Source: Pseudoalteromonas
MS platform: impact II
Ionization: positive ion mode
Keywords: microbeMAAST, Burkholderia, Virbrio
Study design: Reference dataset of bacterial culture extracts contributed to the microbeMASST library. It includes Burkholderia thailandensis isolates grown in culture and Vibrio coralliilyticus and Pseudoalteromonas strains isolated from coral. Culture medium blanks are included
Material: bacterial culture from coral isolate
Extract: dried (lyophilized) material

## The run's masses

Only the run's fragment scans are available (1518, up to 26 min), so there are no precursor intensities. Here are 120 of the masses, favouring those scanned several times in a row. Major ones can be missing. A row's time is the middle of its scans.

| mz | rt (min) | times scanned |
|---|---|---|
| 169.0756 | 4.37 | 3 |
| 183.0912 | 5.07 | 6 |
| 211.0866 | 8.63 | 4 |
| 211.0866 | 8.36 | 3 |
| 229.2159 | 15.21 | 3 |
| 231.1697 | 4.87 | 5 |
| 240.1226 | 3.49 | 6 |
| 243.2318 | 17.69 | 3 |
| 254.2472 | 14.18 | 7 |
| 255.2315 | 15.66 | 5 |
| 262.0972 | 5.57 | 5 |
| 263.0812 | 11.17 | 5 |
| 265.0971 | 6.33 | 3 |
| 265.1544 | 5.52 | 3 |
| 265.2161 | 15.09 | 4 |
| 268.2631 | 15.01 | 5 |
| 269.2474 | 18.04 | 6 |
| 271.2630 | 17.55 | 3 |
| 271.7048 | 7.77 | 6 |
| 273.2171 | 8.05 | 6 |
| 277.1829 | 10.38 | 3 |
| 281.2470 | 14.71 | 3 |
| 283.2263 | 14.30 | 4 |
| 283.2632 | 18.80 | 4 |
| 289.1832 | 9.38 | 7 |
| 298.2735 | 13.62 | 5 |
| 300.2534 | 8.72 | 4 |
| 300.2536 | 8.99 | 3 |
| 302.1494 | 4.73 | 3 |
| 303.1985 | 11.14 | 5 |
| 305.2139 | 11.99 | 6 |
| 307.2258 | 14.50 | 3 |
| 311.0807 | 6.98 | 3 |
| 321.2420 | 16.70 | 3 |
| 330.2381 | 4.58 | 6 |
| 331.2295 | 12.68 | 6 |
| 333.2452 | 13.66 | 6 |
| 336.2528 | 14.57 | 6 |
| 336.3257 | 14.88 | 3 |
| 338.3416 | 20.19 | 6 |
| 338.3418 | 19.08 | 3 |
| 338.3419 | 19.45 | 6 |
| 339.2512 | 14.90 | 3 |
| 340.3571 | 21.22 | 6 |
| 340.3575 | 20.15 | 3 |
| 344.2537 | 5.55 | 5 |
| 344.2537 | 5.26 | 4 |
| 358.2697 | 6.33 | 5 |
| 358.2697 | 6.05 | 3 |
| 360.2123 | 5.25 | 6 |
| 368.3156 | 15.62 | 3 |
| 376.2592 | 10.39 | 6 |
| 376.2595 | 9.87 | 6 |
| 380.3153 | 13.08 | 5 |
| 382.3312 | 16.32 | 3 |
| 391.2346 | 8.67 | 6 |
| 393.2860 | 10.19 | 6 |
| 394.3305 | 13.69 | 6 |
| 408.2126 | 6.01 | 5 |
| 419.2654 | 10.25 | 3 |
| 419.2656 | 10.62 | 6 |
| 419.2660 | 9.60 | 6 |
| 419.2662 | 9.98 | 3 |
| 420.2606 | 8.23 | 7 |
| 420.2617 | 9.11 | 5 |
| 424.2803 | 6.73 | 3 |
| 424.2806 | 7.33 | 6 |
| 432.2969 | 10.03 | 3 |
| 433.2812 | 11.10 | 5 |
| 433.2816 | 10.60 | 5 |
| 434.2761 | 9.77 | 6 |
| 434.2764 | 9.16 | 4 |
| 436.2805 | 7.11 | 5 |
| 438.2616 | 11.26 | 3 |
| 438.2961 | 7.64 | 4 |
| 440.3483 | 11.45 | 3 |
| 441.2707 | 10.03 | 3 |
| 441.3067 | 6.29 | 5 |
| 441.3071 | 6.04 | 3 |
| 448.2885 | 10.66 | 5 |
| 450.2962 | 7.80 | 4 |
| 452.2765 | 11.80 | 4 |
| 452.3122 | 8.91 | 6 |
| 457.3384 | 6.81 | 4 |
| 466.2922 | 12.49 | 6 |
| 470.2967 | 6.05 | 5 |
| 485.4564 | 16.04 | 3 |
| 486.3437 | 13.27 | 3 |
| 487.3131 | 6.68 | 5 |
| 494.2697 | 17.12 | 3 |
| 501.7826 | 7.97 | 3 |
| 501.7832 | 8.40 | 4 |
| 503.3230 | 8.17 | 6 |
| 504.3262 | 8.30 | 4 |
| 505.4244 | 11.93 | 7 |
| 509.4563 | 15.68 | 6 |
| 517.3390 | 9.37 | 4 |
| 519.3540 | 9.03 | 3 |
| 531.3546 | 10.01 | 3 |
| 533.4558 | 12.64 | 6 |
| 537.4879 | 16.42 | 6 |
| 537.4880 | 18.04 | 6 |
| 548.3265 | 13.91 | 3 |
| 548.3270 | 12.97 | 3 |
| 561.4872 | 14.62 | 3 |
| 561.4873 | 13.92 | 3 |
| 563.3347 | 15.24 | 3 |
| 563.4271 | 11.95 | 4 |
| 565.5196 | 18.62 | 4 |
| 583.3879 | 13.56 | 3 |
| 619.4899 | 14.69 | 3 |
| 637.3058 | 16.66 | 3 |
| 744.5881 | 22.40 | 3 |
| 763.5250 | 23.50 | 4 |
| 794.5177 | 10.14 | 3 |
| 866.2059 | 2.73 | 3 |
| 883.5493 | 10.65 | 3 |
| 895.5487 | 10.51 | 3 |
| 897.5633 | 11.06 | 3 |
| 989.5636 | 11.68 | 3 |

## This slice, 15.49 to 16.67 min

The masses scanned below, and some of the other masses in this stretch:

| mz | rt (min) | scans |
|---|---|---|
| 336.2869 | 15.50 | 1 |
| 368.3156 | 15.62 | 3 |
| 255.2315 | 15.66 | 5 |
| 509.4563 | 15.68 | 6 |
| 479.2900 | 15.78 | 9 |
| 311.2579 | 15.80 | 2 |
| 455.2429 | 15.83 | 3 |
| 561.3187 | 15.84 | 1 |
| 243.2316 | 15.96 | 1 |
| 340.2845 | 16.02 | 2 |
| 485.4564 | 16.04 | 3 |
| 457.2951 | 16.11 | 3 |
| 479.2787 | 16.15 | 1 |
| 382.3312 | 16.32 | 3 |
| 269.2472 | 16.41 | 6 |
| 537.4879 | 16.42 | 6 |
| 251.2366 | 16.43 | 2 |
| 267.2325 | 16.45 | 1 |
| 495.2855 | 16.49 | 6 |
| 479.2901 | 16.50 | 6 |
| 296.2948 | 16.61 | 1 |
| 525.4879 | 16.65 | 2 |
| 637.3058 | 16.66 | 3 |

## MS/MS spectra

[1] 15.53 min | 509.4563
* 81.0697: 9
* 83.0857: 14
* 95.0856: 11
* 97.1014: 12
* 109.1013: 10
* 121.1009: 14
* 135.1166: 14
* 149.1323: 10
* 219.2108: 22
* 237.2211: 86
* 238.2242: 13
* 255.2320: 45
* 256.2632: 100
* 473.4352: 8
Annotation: The ion is C32H61O4+. Estimated probability 1.00.
Peaks: 81.0697 C6H9+; 83.0857 C6H11+; 95.0856 C7H11+; 97.1014 C7H13+; 109.1013 C8H13+; 121.1009 C9H13+; 135.1166 C10H15+; 149.1323 C11H17+; 219.2108 C16H27+; 237.2211 C16H29O+; 255.2320 C16H31O2+; 473.4352 C32H57O2+ loss of 2 H2O

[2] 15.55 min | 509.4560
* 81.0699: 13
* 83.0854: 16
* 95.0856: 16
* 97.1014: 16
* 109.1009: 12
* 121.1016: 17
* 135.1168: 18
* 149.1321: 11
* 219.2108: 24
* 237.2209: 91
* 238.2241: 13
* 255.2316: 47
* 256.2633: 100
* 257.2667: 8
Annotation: The ion is C32H61O4+. Estimated probability 1.00.
Peaks: 81.0699 C6H9+; 83.0854 C6H11+; 95.0856 C7H11+; 97.1014 C7H13+; 109.1009 C8H13+; 121.1016 C9H13+; 135.1168 C10H15+; 149.1321 C11H17+; 219.2108 C16H27+; 237.2209 C16H29O+; 255.2316 C16H31O2+

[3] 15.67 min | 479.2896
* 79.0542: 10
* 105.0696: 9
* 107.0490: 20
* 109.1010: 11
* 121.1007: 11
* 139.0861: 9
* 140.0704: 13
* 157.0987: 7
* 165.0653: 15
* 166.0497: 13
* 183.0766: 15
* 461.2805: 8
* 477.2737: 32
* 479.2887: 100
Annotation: C29H39N2O4+; most likely C29H38N2O4 as [M+H]+. No structure assigned. Estimated probability 0.99.
Peaks: 79.0542 C6H7+; 105.0696 C8H9+; 107.0490 C7H7O+; 109.1010 C8H13+; 121.1007 C9H13+; 139.0861 C7H11N2O+; 140.0704 C7H10NO2+; 165.0653 C8H9N2O2+; 166.0497 C8H8NO3+; 183.0766 C8H11N2O3+; 461.2805 C29H37N2O3+ loss of H2O; 479.2887 precursor
Ranked candidates for C29H38N2O4 [M+H]+: Ikarugamycin, CCC1C(C)CC2C1C=CC1C3CC=CC(=O)NCCCC4NC(=O)C(=C(O)C=CC3CC12)C4=O 46%; pactamide C, CCC1CC2CC3C=CC=CC(=O)NCCCC4NC(=O)C(=C4O)C(=O)C=CC=CCC3C2C1C 9%; not listed 45%

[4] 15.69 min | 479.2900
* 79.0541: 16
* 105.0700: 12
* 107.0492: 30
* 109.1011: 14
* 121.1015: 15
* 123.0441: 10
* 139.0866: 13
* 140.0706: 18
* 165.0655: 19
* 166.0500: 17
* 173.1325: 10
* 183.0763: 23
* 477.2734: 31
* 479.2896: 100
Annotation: C29H39N2O4+; most likely C29H38N2O4 as [M+H]+. No structure assigned. Estimated probability 0.99.
Peaks: 79.0541 C6H7+; 105.0700 C8H9+; 107.0492 C7H7O+; 109.1011 C8H13+; 121.1015 C9H13+; 123.0441 C7H7O2+; 139.0866 C7H11N2O+; 140.0706 C7H10NO2+; 165.0655 C8H9N2O2+; 166.0500 C8H8NO3+; 173.1325 C13H17+; 183.0763 C8H11N2O3+; 479.2896 precursor
Ranked candidates for C29H38N2O4 [M+H]+: Ikarugamycin, CCC1C(C)CC2C1C=CC1C3CC=CC(=O)NCCCC4NC(=O)C(=C(O)C=CC3CC12)C4=O 46%; pactamide C, CCC1CC2CC3C=CC=CC(=O)NCCCC4NC(=O)C(=C4O)C(=O)C=CC=CCC3C2C1C 9%; not listed 45%

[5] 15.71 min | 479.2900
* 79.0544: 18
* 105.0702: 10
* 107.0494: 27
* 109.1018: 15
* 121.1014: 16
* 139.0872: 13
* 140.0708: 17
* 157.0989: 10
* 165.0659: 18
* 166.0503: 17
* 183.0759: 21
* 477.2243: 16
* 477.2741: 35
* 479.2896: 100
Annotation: C29H39N2O4+; most likely C29H38N2O4 as [M+H]+. No structure assigned. Estimated probability 0.99.
Peaks: 79.0544 C6H7+; 105.0702 C8H9+; 107.0494 C7H7O+; 109.1018 C8H13+; 121.1014 C9H13+; 139.0872 C7H11N2O+; 140.0708 C7H10NO2+; 165.0659 C8H9N2O2+; 166.0503 C8H8NO3+; 183.0759 C8H11N2O3+; 479.2896 precursor
Ranked candidates for C29H38N2O4 [M+H]+: Ikarugamycin, CCC1C(C)CC2C1C=CC1C3CC=CC(=O)NCCCC4NC(=O)C(=C(O)C=CC3CC12)C4=O 46%; pactamide C, CCC1CC2CC3C=CC=CC(=O)NCCCC4NC(=O)C(=C4O)C(=O)C=CC=CCC3C2C1C 9%; not listed 45%

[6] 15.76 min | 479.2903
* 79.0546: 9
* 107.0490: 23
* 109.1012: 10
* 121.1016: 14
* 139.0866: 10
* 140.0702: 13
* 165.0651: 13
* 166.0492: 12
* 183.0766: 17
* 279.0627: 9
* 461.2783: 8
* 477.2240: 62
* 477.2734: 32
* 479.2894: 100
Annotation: C29H39N2O4+; most likely C29H38N2O4 as [M+H]+. No structure assigned. Estimated probability 0.96.
Peaks: 79.0546 C6H7+; 107.0490 C7H7O+; 109.1012 C8H13+; 121.1016 C9H13+; 139.0866 C7H11N2O+; 140.0702 C7H10NO2+; 165.0651 C8H9N2O2+; 166.0492 C8H8NO3+; 183.0766 C8H11N2O3+; 461.2783 C29H37N2O3+ loss of H2O; 479.2894 precursor
Ranked candidates for C29H38N2O4 [M+H]+: Ikarugamycin, CCC1C(C)CC2C1C=CC1C3CC=CC(=O)NCCCC4NC(=O)C(=C(O)C=CC3CC12)C4=O 46%; pactamide C, CCC1CC2CC3C=CC=CC(=O)NCCCC4NC(=O)C(=C4O)C(=O)C=CC=CCC3C2C1C 9%; not listed 45%

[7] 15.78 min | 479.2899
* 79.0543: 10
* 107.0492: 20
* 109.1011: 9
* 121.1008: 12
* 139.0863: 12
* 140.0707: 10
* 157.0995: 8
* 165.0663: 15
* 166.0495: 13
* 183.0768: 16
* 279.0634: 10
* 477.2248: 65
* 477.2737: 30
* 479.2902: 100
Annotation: C29H39N2O4+; most likely C29H38N2O4 as [M+H]+. No structure assigned. Estimated probability 0.96.
Peaks: 79.0543 C6H7+; 107.0492 C7H7O+; 109.1011 C8H13+; 121.1008 C9H13+; 139.0863 C7H11N2O+; 140.0707 C7H10NO2+; 165.0663 C8H9N2O2+; 166.0495 C8H8NO3+; 183.0768 C8H11N2O3+; 479.2902 precursor
Ranked candidates for C29H38N2O4 [M+H]+: Ikarugamycin, CCC1C(C)CC2C1C=CC1C3CC=CC(=O)NCCCC4NC(=O)C(=C(O)C=CC3CC12)C4=O 46%; pactamide C, CCC1CC2CC3C=CC=CC(=O)NCCCC4NC(=O)C(=C4O)C(=O)C=CC=CCC3C2C1C 9%; not listed 45%

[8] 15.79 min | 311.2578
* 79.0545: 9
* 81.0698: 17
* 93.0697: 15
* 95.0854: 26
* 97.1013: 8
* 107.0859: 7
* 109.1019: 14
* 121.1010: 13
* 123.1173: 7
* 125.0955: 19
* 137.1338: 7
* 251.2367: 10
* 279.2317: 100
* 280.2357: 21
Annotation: Likely the lipid FA 18:2;O methyl ester (C19H34O3, [M+H]+). Estimated probability 0.74.
Peaks: 79.0545 C6H7+; 81.0698 C6H9+; 93.0697 C7H9+; 95.0854 C7H11+; 97.1013 C7H13+; 107.0859 C8H11+; 109.1019 C8H13+; 121.1010 C9H13+ loss of C10H22O3; 123.1173 C9H15+ loss of C10H20O3; 125.0955 C8H13O+ loss of C11H22O2; 251.2367 C17H31O+ loss of C2H4O2; 279.2317 C18H31O2+ loss of CH4O

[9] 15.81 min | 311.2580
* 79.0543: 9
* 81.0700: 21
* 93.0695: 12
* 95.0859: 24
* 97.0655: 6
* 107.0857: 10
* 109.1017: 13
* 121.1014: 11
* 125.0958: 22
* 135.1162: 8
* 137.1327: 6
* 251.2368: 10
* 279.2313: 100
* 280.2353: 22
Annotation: Likely the lipid FA 18:2;O methyl ester (C19H34O3, [M+H]+). Estimated probability 0.74.
Peaks: 79.0543 C6H7+; 81.0700 C6H9+; 93.0695 C7H9+; 95.0859 C7H11+; 97.0655 C6H9O+; 107.0857 C8H11+; 109.1017 C8H13+; 121.1014 C9H13+ loss of C10H22O3; 125.0958 C8H13O+ loss of C11H22O2; 135.1162 C10H15+ loss of C9H20O3; 137.1327 C10H17+ loss of C9H18O3; 251.2368 C17H31O+ loss of C2H4O2; 279.2313 C18H31O2+ loss of CH4O

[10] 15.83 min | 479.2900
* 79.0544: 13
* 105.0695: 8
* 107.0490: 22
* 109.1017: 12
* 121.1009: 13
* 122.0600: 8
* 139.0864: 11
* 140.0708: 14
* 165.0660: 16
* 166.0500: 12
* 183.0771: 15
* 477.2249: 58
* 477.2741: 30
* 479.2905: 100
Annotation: Best ion formula, uncertain: C29H39N2O4+. Estimated probability 0.76.
Peaks: 79.0544 C6H7+; 105.0695 C8H9+; 107.0490 C7H7O+; 109.1017 C8H13+; 121.1009 C9H13+; 122.0600 C7H8NO+; 139.0864 C7H11N2O+; 140.0708 C7H10NO2+; 165.0660 C8H9N2O2+; 166.0500 C8H8NO3+; 183.0771 C8H11N2O3+; 479.2905 precursor

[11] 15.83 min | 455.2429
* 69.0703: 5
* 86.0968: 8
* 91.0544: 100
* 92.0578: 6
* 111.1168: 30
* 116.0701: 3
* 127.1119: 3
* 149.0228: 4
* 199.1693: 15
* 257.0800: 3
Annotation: C27H35O6+; most likely C27H34O6 as [M+H]+. No structure assigned. Estimated probability 0.90.
Peaks: 69.0703 C5H9+; 91.0544 C7H7+; 111.1168 C8H15+; 199.1693 C12H23O2+
Ranked candidates for C27H34O6 [M+H]+: CC(C)C(=O)OCC(C)(C)C(OC(=O)c1ccccc1C(=O)OCc1ccccc1)C(C)C 46%; CCCC(=O)OCC(C)(C)C(OC(=O)c1ccccc1C(=O)OCc1ccccc1)C(C)C 3%; not listed 51%

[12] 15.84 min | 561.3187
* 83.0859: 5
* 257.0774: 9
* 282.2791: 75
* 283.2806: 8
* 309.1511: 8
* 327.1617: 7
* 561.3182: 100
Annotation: The ion is C33H46NaO6+. This scan alone may not settle the call.

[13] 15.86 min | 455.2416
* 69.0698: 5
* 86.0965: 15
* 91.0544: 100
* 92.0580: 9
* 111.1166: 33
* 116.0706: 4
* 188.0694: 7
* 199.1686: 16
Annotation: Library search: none. No confident formula. Low-mass fragments fit 111.1166 C8H15+, 91.0544 C7H7+, 86.0965 C5H12N+, 69.0698 C5H9+. Commonly read as 91.0544 (benzyl or tropylium), 86.0965 (leucine or isoleucine immonium), though other structures fit.

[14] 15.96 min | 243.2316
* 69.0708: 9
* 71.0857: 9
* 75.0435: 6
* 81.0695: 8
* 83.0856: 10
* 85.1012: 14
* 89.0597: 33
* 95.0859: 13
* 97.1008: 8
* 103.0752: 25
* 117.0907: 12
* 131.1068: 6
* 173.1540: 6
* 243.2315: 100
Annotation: A weak lead: FA 15:0, C15H30O2, [M+H]+. Estimated probability 0.64.
Peaks: 69.0708 C5H9+ loss of C10H22O2; 71.0857 C5H11+ loss of C10H20O2; 75.0435 C3H7O2+ loss of C12H24; 81.0695 C6H9+; 83.0856 C6H11+ loss of C9H20O2; 85.1012 C6H13+ loss of C9H18O2; 95.0859 C7H11+; 97.1008 C7H13+ loss of C8H18O2; 103.0752 C5H11O2+ loss of C10H20; 117.0907 C6H13O2+ loss of C9H18; 131.1068 C7H15O2+ loss of C8H16; 173.1540 C10H21O2+ loss of C5H10; 243.2315 precursor

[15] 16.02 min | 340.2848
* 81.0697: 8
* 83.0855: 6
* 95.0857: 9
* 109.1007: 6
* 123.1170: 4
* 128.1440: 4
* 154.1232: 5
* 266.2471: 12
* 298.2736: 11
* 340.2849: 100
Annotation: Best ion formula, uncertain: C20H38NO3+. Estimated probability 0.59.
Peaks: 81.0697 C6H9+; 83.0855 C6H11+; 95.0857 C7H11+; 109.1007 C8H13+; 123.1170 C9H15+; 128.1440 C8H18N+; 154.1232 C9H16NO+ loss of C11H22O2; 266.2471 C17H32NO+ loss of C3H6O2; 298.2736 C18H36NO2+ loss of C2H2O; 340.2849 precursor

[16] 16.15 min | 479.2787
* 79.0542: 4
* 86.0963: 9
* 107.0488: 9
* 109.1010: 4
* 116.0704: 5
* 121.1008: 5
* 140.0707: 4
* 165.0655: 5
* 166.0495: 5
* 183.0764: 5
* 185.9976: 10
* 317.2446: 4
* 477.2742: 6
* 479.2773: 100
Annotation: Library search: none. No confident formula. Low-mass fragments fit 140.0707 C7H10NO2+, 121.1008 C9H13+, 116.0704 C5H10NO2+, 109.1010 C8H13+, 107.0488 C7H7O+, 86.0963 C5H12N+, 79.0542 C6H7+. Commonly read as 86.0963 (leucine or isoleucine immonium), though other structures fit.

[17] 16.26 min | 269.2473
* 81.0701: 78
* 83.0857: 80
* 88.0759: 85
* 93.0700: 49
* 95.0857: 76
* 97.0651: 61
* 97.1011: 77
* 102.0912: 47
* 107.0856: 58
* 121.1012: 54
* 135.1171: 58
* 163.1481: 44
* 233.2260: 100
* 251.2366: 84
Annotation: The ion is C17H33O2+. Estimated probability 0.99.
Peaks: 81.0701 C6H9+ loss of C11H24O2; 83.0857 C6H11+ loss of C11H22O2; 93.0700 C7H9+; 95.0857 C7H11+ loss of C10H22O2; 97.0651 C6H9O+ loss of C11H24O; 97.1011 C7H13+ loss of C10H20O2; 107.0856 C8H11+; 121.1012 C9H13+; 135.1171 C10H15+; 233.2260 C17H29+ loss of 2 H2O; 251.2366 C17H31O+ loss of H2O

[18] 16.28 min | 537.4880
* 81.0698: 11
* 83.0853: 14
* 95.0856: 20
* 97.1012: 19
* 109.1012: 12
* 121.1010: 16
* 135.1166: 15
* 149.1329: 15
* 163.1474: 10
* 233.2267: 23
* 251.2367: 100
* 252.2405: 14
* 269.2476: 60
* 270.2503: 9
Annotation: The ion is C34H65O4+. Estimated probability 1.00.
Peaks: 81.0698 C6H9+; 83.0853 C6H11+; 95.0856 C7H11+; 97.1012 C7H13+; 109.1012 C8H13+; 121.1010 C9H13+; 135.1166 C10H15+; 149.1329 C11H17+; 163.1474 C12H19+; 233.2267 C17H29+; 251.2367 C17H31O+; 269.2476 C17H33O2+

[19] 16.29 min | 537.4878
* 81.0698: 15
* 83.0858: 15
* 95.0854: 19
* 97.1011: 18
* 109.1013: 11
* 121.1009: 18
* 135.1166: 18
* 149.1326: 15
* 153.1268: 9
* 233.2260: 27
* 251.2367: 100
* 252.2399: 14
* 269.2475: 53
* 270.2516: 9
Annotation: The ion is C34H65O4+. Estimated probability 1.00.
Peaks: 81.0698 C6H9+; 83.0858 C6H11+; 95.0854 C7H11+; 97.1011 C7H13+; 109.1013 C8H13+; 121.1009 C9H13+; 135.1166 C10H15+; 149.1326 C11H17+; 153.1268 C10H17O+; 233.2260 C17H29+; 251.2367 C17H31O+; 269.2475 C17H33O2+

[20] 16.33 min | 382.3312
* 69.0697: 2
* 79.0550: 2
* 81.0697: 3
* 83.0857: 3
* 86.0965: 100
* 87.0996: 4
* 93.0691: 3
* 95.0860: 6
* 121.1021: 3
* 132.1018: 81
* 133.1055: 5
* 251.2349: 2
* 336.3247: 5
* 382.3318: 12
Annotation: C23H44NO3+; most likely C23H43NO3 as [M+H]+. No structure assigned. Estimated probability 0.98.
Peaks: 86.0965 C5H12N+; 95.0860 C7H11+; 132.1018 C6H14NO2+; 336.3247 C22H42NO+ loss of CH2O2; 382.3318 precursor

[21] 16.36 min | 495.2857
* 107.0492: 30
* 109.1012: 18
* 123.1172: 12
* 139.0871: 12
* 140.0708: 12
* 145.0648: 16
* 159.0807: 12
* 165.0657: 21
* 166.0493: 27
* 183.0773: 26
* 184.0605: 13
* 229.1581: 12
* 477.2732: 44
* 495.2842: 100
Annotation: C29H39N2O5+; most likely C29H38N2O5 as [M+H]+. No structure assigned. Estimated probability 0.94.
Peaks: 107.0492 C7H7O+; 109.1012 C8H13+; 123.1172 C9H15+; 139.0871 C7H11N2O+; 140.0708 C7H10NO2+; 145.0648 C10H9O+; 159.0807 C11H11O+; 165.0657 C8H9N2O2+; 166.0493 C8H8NO3+; 184.0605 C8H10NO4+; 229.1581 C16H21O+; 477.2732 C29H37N2O4+ loss of H2O; 495.2842 precursor
Ranked candidates for C29H38N2O5 [M+H]+: Ikarugamycin epoxide, CCC1C(C)CC2C3CC4C=CC(O)=C5C(=O)NC(CCCNC(=O)C=CCC4C3C3OC3C12)C5=O 13%; Xanthobaccin C, CCC1CC2CC3C4CC=CC(=O)NCCCC5NC(=O)C(=C5O)C(=O)C=CC4CC(=O)C3C2C1C 13%; not listed 74%

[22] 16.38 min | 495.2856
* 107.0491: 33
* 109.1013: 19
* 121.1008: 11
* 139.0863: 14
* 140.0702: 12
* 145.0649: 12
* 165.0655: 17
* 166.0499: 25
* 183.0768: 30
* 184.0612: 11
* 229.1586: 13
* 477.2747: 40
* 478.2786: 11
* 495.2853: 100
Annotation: C29H39N2O5+; most likely C29H38N2O5 as [M+H]+. No structure assigned. Estimated probability 0.91.
Peaks: 107.0491 C7H7O+; 109.1013 C8H13+; 121.1008 C9H13+; 139.0863 C7H11N2O+; 140.0702 C7H10NO2+; 145.0649 C10H9O+; 165.0655 C8H9N2O2+; 166.0499 C8H8NO3+; 183.0768 C8H11N2O3+; 184.0612 C8H10NO4+; 229.1586 C16H21O+; 477.2747 C29H37N2O4+ loss of H2O; 495.2853 precursor
Ranked candidates for C29H38N2O5 [M+H]+: Ikarugamycin epoxide, CCC1C(C)CC2C3CC4C=CC(O)=C5C(=O)NC(CCCNC(=O)C=CCC4C3C3OC3C12)C5=O 14%; Xanthobaccin C, CCC1CC2CC3C4CC=CC(=O)NCCCC5NC(=O)C(=C5O)C(=O)C=CC4CC(=O)C3C2C1C 5%; not listed 81%

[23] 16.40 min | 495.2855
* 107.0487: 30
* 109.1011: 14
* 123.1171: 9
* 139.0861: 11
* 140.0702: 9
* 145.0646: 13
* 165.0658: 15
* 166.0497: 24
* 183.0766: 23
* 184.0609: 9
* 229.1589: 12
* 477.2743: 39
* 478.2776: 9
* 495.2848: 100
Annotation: C29H39N2O5+; most likely C29H38N2O5 as [M+H]+. No structure assigned. Estimated probability 0.92.
Peaks: 107.0487 C7H7O+; 109.1011 C8H13+; 123.1171 C9H15+; 139.0861 C7H11N2O+; 140.0702 C7H10NO2+; 145.0646 C10H9O+; 165.0658 C8H9N2O2+; 166.0497 C8H8NO3+; 183.0766 C8H11N2O3+; 184.0609 C8H10NO4+; 229.1589 C16H21O+; 477.2743 C29H37N2O4+ loss of H2O; 495.2848 precursor
Ranked candidates for C29H38N2O5 [M+H]+: Ikarugamycin epoxide, CCC1C(C)CC2C3CC4C=CC(O)=C5C(=O)NC(CCCNC(=O)C=CCC4C3C3OC3C12)C5=O 15%; Xanthobaccin C, CCC1CC2CC3C4CC=CC(=O)NCCCC5NC(=O)C(=C5O)C(=O)C=CC4CC(=O)C3C2C1C 5%; not listed 80%

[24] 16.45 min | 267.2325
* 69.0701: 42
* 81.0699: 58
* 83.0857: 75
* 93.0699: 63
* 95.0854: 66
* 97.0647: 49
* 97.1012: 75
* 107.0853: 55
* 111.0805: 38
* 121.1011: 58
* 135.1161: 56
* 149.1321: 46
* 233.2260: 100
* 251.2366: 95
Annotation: Best ion formula, uncertain: C17H31O2+. Estimated probability 0.74.
Peaks: 69.0701 C5H9+ loss of C12H22O2; 81.0699 C6H9+ loss of C11H22O2; 83.0857 C6H11+ loss of C11H20O2; 93.0699 C7H9+ loss of C10H22O2; 95.0854 C7H11+ loss of C10H20O2; 97.0647 C6H9O+ loss of C11H22O; 97.1012 C7H13+ loss of C10H18O2; 107.0853 C8H11+ loss of C9H20O2; 111.0805 C7H11O+ loss of C10H20O; 121.1011 C9H13+ loss of C8H18O2; 135.1161 C10H15+ loss of C7H16O2; 149.1321 C11H17+ loss of C6H14O2

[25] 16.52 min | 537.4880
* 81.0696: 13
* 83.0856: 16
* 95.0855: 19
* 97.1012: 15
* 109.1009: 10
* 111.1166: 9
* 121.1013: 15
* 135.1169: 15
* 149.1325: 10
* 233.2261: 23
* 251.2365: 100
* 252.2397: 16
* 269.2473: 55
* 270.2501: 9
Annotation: The ion is C34H65O4+. Estimated probability 1.00.
Peaks: 81.0696 C6H9+; 83.0856 C6H11+; 95.0855 C7H11+; 97.1012 C7H13+; 109.1009 C8H13+; 111.1166 C8H15+; 121.1013 C9H13+; 135.1169 C10H15+; 149.1325 C11H17+; 233.2261 C17H29+; 251.2365 C17H31O+; 269.2473 C17H33O2+

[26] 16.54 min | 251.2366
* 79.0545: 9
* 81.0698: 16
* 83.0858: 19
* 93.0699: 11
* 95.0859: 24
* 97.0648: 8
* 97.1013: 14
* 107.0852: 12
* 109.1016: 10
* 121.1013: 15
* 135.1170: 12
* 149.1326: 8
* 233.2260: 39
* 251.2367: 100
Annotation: The ion is C17H31O+. Estimated probability 1.00.
Peaks: 79.0545 C6H7+ loss of C11H24O; 81.0698 C6H9+ loss of C11H22O; 83.0858 C6H11+ loss of C11H20O; 93.0699 C7H9+ loss of C10H22O; 95.0859 C7H11+ loss of C10H20O; 97.0648 C6H9O+ loss of C11H22; 97.1013 C7H13+ loss of C10H18O; 107.0852 C8H11+ loss of C9H20O; 109.1016 C8H13+ loss of C9H18O; 121.1013 C9H13+ loss of C8H18O; 135.1170 C10H15+ loss of C7H16O; 149.1326 C11H17+ loss of C6H14O; 233.2260 C17H29+ loss of H2O; 251.2367 precursor

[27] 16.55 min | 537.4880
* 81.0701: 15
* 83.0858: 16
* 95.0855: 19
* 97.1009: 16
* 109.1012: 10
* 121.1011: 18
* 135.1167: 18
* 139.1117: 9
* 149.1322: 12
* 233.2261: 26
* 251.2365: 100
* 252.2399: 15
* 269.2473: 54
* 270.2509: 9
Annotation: The ion is C34H65O4+. Estimated probability 1.00. Class: Fatty Acyls.
Peaks: 81.0701 C6H9+; 83.0858 C6H11+; 95.0855 C7H11+; 97.1009 C7H13+; 109.1012 C8H13+; 121.1011 C9H13+; 135.1167 C10H15+; 139.1117 C9H15O+; 149.1322 C11H17+; 233.2261 C17H29+; 251.2365 C17H31O+; 269.2473 C17H33O2+

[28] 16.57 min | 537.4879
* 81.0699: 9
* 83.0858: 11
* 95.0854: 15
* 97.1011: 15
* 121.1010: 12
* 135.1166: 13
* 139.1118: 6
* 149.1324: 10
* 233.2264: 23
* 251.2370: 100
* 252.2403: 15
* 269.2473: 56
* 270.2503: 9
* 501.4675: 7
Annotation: The ion is C34H65O4+. Estimated probability 1.00.
Peaks: 81.0699 C6H9+; 83.0858 C6H11+; 95.0854 C7H11+; 97.1011 C7H13+; 121.1010 C9H13+; 135.1166 C10H15+; 139.1118 C9H15O+; 149.1324 C11H17+; 233.2264 C17H29+; 251.2370 C17H31O+; 269.2473 C17H33O2+; 501.4675 C34H61O2+ loss of 2 H2O

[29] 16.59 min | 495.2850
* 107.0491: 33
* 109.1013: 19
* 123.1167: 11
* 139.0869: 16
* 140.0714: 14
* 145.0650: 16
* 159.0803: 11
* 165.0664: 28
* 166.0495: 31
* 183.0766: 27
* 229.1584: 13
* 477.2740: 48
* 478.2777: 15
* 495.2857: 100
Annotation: C29H39N2O5+; most likely C29H38N2O5 as [M+H]+. No structure assigned. Estimated probability 0.94.
Peaks: 107.0491 C7H7O+; 109.1013 C8H13+; 123.1167 C9H15+; 139.0869 C7H11N2O+; 140.0714 C7H10NO2+; 145.0650 C10H9O+; 159.0803 C11H11O+; 165.0664 C8H9N2O2+; 166.0495 C8H8NO3+; 183.0766 C8H11N2O3+; 229.1584 C16H21O+; 477.2740 C29H37N2O4+ loss of H2O; 495.2857 precursor
Ranked candidates for C29H38N2O5 [M+H]+: Ikarugamycin epoxide, CCC1C(C)CC2C3CC4C=CC(O)=C5C(=O)NC(CCCNC(=O)C=CCC4C3C3OC3C12)C5=O 13%; Xanthobaccin C, CCC1CC2CC3C4CC=CC(=O)NCCCC5NC(=O)C(=C5O)C(=O)C=CC4CC(=O)C3C2C1C 13%; not listed 74%

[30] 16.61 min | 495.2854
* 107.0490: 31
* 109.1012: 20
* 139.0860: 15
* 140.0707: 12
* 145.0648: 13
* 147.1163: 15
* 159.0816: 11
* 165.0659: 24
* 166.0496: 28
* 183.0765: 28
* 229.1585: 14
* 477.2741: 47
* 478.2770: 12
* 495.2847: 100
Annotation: C29H39N2O5+; most likely C29H38N2O5 as [M+H]+. No structure assigned. Estimated probability 0.94.
Peaks: 107.0490 C7H7O+; 109.1012 C8H13+; 139.0860 C7H11N2O+; 140.0707 C7H10NO2+; 145.0648 C10H9O+; 147.1163 C11H15+; 165.0659 C8H9N2O2+; 166.0496 C8H8NO3+; 183.0765 C8H11N2O3+; 229.1585 C16H21O+; 477.2741 C29H37N2O4+ loss of H2O; 495.2847 precursor
Ranked candidates for C29H38N2O5 [M+H]+: Ikarugamycin epoxide, CCC1C(C)CC2C3CC4C=CC(O)=C5C(=O)NC(CCCNC(=O)C=CCC4C3C3OC3C12)C5=O 13%; Xanthobaccin C, CCC1CC2CC3C4CC=CC(=O)NCCCC5NC(=O)C(=C5O)C(=O)C=CC4CC(=O)C3C2C1C 13%; not listed 74%

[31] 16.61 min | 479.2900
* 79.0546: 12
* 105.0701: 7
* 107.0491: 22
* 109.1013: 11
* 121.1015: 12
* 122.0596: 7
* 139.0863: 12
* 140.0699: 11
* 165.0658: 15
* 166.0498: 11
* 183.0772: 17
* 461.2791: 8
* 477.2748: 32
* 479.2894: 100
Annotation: C29H39N2O4+; most likely C29H38N2O4 as [M+H]+. No structure assigned. Estimated probability 0.99.
Peaks: 79.0546 C6H7+; 105.0701 C8H9+; 107.0491 C7H7O+; 109.1013 C8H13+; 121.1015 C9H13+; 122.0596 C7H8NO+; 139.0863 C7H11N2O+; 140.0699 C7H10NO2+; 165.0658 C8H9N2O2+; 166.0498 C8H8NO3+; 183.0772 C8H11N2O3+; 461.2791 C29H37N2O3+ loss of H2O; 479.2894 precursor
Ranked candidates for C29H38N2O4 [M+H]+: Ikarugamycin, CCC1C(C)CC2C1C=CC1C3CC=CC(=O)NCCCC4NC(=O)C(=C(O)C=CC3CC12)C4=O 46%; pactamide C, CCC1CC2CC3C=CC=CC(=O)NCCCC4NC(=O)C(=C4O)C(=O)C=CC=CCC3C2C1C 9%; not listed 45%

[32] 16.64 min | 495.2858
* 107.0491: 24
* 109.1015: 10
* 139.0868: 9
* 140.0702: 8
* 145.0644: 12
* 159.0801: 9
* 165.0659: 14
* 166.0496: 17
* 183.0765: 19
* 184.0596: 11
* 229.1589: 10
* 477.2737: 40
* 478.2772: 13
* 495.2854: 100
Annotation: C29H39N2O5+; most likely C29H38N2O5 as [M+H]+. No structure assigned. Estimated probability 0.94.
Peaks: 107.0491 C7H7O+; 109.1015 C8H13+; 139.0868 C7H11N2O+; 140.0702 C7H10NO2+; 145.0644 C10H9O+; 159.0801 C11H11O+; 165.0659 C8H9N2O2+; 166.0496 C8H8NO3+; 183.0765 C8H11N2O3+; 184.0596 C8H10NO4+; 229.1589 C16H21O+; 477.2737 C29H37N2O4+ loss of H2O; 495.2854 precursor
Ranked candidates for C29H38N2O5 [M+H]+: Ikarugamycin epoxide, CCC1C(C)CC2C3CC4C=CC(O)=C5C(=O)NC(CCCNC(=O)C=CCC4C3C3OC3C12)C5=O 13%; Xanthobaccin C, CCC1CC2CC3C4CC=CC(=O)NCCCC5NC(=O)C(=C5O)C(=O)C=CC4CC(=O)C3C2C1C 13%; not listed 74%

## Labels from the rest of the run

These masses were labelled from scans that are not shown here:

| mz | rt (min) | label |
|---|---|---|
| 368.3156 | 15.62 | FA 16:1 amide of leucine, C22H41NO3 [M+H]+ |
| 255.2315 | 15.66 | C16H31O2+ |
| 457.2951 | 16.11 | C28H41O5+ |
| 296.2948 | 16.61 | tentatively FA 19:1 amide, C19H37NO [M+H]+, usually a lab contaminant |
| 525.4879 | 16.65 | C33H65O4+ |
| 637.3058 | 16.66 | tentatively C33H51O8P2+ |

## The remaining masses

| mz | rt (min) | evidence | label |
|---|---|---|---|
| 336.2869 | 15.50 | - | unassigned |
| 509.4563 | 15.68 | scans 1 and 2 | C32H61O4+ |
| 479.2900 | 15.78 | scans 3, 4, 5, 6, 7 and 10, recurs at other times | probably C29H38N2O4 [M+H]+ (perhaps background, or a peak's tail) |
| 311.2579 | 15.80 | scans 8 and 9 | likely FA 18:2;O methyl ester, C19H34O3 [M+H]+ |
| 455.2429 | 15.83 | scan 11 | probably C27H34O6 [M+H]+ |
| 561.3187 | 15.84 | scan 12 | probably C33H46NaO6+ |
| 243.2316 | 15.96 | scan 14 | tentatively FA 15:0, C15H30O2 [M+H]+ |
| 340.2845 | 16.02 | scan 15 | tentatively C20H38NO3+ |
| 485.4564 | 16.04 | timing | probably [2M+H]+ of the molecule that gives 243.2316 (tentatively FA 15:0) |
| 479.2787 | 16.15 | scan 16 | unassigned |
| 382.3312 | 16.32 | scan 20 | probably C23H43NO3 [M+H]+ |
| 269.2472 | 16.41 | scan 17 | C17H33O2+ |
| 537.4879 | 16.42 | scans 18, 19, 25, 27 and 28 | C34H65O4+ |
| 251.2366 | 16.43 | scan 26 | C17H31O+ |
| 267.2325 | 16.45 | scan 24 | tentatively C17H31O2+ |
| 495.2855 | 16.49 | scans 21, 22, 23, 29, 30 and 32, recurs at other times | probably C29H38N2O5 [M+H]+ (perhaps background, or a peak's tail) |
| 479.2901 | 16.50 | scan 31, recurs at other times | probably C29H38N2O4 [M+H]+ (perhaps background, or a peak's tail) |

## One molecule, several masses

- At 15.96 min, 2 masses probably come from one molecule, tentatively FA 15:0 (C15H30O2): 243.2316 [M+H]+ and 485.4564 [2M+H]+.